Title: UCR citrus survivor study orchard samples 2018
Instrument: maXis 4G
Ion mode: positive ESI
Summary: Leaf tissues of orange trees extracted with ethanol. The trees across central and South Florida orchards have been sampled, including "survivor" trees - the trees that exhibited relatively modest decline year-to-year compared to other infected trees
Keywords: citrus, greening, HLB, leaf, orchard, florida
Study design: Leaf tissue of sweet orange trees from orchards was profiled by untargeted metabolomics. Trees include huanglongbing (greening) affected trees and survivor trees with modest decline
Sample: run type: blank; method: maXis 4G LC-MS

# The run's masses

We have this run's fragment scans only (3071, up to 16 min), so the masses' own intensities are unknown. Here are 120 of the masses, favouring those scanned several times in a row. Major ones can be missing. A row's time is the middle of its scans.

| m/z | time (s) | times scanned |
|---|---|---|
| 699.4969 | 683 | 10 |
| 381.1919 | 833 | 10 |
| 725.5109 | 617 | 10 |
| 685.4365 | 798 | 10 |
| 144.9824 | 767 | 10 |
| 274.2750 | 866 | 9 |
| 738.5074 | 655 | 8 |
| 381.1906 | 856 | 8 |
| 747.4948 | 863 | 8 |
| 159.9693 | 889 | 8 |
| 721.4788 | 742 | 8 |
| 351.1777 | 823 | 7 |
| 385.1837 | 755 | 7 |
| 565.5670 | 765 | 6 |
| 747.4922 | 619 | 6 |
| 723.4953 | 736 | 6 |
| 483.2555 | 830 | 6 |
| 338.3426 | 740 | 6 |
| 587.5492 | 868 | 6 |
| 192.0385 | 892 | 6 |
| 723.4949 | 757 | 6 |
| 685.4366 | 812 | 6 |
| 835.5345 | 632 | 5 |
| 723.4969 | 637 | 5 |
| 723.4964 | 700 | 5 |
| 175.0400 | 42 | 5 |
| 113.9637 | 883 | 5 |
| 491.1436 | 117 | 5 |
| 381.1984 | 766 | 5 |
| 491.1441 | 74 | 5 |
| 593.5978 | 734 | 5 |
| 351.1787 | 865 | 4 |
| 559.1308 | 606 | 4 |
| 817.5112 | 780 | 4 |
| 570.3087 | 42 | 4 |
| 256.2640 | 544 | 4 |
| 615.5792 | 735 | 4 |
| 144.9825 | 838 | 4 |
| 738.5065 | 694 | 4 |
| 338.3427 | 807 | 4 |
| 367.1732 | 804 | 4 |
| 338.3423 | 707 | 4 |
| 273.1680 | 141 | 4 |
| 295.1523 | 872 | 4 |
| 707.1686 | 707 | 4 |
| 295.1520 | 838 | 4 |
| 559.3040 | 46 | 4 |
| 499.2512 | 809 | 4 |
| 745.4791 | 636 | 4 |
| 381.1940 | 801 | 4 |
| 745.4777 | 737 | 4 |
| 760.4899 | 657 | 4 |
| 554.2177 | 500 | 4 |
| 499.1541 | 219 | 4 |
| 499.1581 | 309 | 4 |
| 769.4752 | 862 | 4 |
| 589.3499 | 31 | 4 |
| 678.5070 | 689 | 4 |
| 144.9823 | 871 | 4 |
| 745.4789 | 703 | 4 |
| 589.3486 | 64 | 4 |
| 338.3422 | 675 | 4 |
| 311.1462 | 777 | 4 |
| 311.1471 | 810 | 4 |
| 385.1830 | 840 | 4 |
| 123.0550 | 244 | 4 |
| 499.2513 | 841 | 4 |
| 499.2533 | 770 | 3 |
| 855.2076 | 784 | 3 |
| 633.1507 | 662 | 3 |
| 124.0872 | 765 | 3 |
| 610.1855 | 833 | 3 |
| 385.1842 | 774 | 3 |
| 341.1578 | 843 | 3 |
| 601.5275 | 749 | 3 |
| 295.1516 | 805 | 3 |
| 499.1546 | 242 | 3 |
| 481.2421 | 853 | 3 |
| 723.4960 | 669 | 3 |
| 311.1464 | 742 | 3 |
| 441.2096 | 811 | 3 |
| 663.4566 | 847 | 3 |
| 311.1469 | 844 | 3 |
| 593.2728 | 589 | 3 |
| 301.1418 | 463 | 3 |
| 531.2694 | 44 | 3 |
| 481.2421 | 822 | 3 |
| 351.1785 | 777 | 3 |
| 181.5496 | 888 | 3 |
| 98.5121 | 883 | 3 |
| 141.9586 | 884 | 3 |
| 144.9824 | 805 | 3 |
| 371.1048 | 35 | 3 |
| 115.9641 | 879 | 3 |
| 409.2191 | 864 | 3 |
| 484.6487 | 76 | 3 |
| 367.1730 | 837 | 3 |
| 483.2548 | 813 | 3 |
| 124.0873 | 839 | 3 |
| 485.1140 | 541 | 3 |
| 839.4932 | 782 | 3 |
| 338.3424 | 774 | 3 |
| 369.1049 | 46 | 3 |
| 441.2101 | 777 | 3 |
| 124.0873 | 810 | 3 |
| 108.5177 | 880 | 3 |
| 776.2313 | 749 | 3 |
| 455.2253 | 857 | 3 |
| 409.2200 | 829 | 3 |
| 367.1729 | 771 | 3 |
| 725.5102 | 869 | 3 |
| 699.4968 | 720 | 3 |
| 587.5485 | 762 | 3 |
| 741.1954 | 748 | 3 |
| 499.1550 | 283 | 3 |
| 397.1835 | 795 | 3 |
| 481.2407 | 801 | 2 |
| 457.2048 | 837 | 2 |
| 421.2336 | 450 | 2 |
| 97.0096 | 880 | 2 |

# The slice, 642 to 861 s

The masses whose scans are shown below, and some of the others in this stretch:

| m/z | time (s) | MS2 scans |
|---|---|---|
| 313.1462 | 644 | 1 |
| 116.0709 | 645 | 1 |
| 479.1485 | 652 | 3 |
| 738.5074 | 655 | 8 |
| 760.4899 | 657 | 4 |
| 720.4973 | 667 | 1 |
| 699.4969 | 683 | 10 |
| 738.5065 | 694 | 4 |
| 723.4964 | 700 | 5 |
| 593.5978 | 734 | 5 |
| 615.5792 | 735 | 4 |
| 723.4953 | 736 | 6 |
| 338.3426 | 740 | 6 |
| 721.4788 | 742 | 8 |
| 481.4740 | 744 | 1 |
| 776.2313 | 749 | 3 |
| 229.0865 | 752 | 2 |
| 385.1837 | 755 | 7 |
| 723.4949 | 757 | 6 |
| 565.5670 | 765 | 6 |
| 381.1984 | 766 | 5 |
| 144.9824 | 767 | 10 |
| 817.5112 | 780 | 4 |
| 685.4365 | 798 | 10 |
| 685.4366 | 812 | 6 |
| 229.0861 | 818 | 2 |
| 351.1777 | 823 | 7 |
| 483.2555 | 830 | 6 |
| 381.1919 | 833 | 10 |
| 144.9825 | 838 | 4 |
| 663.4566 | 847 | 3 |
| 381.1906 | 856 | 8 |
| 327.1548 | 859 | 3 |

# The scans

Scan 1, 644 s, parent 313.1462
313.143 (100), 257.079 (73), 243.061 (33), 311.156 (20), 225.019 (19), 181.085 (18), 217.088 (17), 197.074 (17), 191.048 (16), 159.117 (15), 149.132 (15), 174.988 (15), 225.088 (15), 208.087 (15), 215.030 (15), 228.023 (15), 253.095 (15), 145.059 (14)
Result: Small ions: 159.117 C12H15+, 149.132 C11H17+.

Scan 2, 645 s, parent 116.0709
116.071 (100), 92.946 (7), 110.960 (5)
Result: Ion formula probably C5H10NO2+. A better scan would help confirm this.

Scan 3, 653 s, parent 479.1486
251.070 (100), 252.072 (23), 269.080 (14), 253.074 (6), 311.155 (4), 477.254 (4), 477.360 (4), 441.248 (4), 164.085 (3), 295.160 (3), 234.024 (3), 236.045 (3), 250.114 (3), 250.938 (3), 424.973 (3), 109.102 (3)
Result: Ion formula probably C28H24NaO6+. A better scan would help confirm this. Estimated probability 0.70.

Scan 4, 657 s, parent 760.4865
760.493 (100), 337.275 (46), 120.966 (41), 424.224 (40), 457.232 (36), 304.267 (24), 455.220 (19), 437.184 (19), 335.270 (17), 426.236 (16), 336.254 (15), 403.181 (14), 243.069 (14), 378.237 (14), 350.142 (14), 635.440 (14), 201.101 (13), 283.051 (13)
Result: Ion formula probably C41H72NNaO8P+. This ion alone may not settle the call. Estimated probability 0.70.
Peak formulas, by exact mass: 243.069: C17H9NO+•; 336.254: C20H34NO3+; 337.275: C21H37O3+; 378.237: C16H38NNaO5P+; 457.232: C21H39NaO7P+; 760.493: C41H72NNaO8P+ (precursor)

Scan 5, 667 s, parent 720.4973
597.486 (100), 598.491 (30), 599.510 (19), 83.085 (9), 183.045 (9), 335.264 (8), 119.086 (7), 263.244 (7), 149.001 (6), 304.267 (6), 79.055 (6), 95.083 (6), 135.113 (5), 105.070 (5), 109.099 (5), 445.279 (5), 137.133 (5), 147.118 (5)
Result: Ion formula probably C41H71NO7P+. Estimated probability 0.83. Likely class: Glycerophospholipids.
Peak formulas, by exact mass: 79.055: C6H7+; 83.085: C6H11+; 105.070: C8H9+; 119.086: C9H11+; 137.133: C10H17+; 147.118: C11H15+; 149.001: C4H6O4P+; 183.045: C12H7O2+; 597.486: C39H65O4+

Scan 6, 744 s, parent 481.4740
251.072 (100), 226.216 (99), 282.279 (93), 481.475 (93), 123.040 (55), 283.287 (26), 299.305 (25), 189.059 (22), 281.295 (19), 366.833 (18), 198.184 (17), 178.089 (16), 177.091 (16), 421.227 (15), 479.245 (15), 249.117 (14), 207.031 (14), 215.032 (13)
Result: Ion formula probably C30H61N2O2+. A better scan would help confirm this.

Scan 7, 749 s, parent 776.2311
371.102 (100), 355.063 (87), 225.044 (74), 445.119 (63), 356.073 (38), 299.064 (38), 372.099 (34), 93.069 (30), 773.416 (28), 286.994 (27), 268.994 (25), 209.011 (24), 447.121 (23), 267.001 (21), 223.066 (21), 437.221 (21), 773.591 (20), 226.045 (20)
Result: Reads as siloxane background ion. A better scan would help confirm this. Estimated probability 0.93.

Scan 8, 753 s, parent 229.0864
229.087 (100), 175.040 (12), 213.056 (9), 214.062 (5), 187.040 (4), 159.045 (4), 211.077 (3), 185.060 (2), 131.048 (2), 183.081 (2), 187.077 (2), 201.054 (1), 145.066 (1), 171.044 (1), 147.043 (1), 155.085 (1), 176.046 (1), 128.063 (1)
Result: Ion formula C14H13O3+; adduct and structure open. Estimated probability 1.00.
Peak formulas, by exact mass: 131.048: C9H7O+ (loss of C5H6O2); 159.045: C10H7O2+ (loss of C4H6O); 171.044: C11H7O2+ (loss of C3H6O); 175.040: C10H7O3+ (loss of C4H6); 183.081: C13H11O+ (loss of CH2O2); 185.060: C12H9O2+ (loss of C2H4O); 187.040: C11H7O3+ (loss of C3H6); 201.054: C12H9O3+ (loss of C2H4); 213.056: C13H9O3+ (loss of CH4); 214.062: C13H10O3+•; 229.087: C14H13O3+ (precursor)

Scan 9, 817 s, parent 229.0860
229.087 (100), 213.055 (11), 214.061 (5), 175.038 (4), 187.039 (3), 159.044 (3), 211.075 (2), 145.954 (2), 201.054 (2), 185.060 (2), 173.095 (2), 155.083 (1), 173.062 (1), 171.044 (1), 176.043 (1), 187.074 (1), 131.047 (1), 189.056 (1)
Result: C14H13O3+; most likely C14H12O3 as [M+H]+. No structure assigned. Estimated probability 0.94.
Peak formulas, by exact mass: 159.044: C10H7O2+ (loss of C4H6O); 171.044: C11H7O2+ (loss of C3H6O); 175.038: C10H7O3+ (loss of C4H6); 185.060: C12H9O2+ (loss of C2H4O); 187.039: C11H7O3+ (loss of C3H6); 189.056: C11H9O3+ (loss of C3H4); 211.075: C14H11O2+ (loss of H2O); 213.055: C13H9O3+ (loss of CH4); 229.087: C14H13O3+ (precursor)
Candidates for C14H12O3 [M+H]+, with the chance of each: 0.19 Seselin, CC1(C)C=Cc2c(ccc3ccc(=O)oc23)O1; 0.11 Xanthyletin, CC1(C)C=Cc2cc3ccc(=O)oc3cc2O1; 0.70 none of these

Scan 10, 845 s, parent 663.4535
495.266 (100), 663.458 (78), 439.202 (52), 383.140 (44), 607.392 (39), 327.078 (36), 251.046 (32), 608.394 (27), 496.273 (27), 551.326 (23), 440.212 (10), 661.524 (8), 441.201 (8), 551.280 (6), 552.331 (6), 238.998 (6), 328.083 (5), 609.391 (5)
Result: Tentative: Tris(2,4-di-tert-butylphenyl)phosphate (C42H63O4P, [M+H]+), O=P(Oc1ccc(C(C)(C)C)cc1C(C)(C)C)(Oc1ccc(C(C)(C)C)cc1C(C)(C)C)Oc1ccc(C(C)(C)C)cc1C(C)(C)C, or a close isomer.
Peak formulas, by exact mass: 327.078: C18H16O4P+; 383.140: C22H24O4P+; 439.202: C26H32O4P+; 440.212: C26H33O4P+•; 495.266: C30H40O4P+; 496.273: C30H41O4P+•; 607.392: C38H56O4P+ (loss of C4H8); 663.458: C42H64O4P+ (precursor)

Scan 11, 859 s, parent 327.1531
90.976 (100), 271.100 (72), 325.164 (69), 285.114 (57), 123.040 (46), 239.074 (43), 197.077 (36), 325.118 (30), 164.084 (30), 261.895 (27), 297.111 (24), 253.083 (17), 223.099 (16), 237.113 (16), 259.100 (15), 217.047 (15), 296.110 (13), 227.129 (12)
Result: Precursor loses CH5N to 296.110.

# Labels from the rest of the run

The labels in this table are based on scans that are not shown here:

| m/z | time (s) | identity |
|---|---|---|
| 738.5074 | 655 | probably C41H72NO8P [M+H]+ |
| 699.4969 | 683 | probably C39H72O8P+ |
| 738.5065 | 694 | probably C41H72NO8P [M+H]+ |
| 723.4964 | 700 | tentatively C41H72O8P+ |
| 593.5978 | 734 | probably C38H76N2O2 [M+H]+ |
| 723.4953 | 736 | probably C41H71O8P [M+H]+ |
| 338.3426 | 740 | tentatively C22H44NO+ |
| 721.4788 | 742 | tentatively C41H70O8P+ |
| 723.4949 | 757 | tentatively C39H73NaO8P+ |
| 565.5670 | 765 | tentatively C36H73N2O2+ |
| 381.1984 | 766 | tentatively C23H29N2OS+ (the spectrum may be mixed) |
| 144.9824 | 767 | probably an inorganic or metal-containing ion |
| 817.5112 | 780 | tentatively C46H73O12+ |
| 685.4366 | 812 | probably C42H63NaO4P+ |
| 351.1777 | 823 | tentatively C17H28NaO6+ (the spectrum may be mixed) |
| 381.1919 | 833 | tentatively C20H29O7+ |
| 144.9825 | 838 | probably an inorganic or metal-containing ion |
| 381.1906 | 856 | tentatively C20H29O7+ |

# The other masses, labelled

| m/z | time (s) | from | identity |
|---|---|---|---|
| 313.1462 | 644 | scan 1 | no label |
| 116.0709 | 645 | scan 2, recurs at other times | tentatively C5H10NO2+ (perhaps background, or a peak's tail) |
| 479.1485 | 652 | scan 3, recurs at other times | tentatively C28H24NaO6+ (perhaps background, or a peak's tail) |
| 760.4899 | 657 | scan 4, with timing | probably [M+Na]+ of the molecule that gives 738.5074 (C41H72NO8P) |
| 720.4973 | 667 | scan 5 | tentatively C41H71NO7P+ |
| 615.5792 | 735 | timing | probably [M+Na]+ of the molecule that gives 593.5978 (C38H76N2O2) |
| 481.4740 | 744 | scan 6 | tentatively C30H61N2O2+ |
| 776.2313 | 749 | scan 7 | probably a siloxane background ion |
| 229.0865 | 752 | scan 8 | C14H13O3+ |
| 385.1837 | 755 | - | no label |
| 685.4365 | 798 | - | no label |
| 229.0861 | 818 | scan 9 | probably C14H12O3 [M+H]+ |
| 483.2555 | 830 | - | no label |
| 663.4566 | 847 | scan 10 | tentatively Tris(2,4-di-tert-butylphenyl)phosphate or an isomer, C42H63O4P [M+H]+, usually a lab contaminant |
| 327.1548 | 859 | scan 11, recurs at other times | no label (perhaps background, or a peak's tail) |

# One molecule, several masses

- At 655 s, 2 masses probably come from one molecule, C41H72NO8P: 738.5074 [M+H]+ and 760.4899 [M+Na]+.
- At 734 s, 2 masses probably come from one molecule, C38H76N2O2: 593.5978 [M+H]+ and 615.5792 [M+Na]+.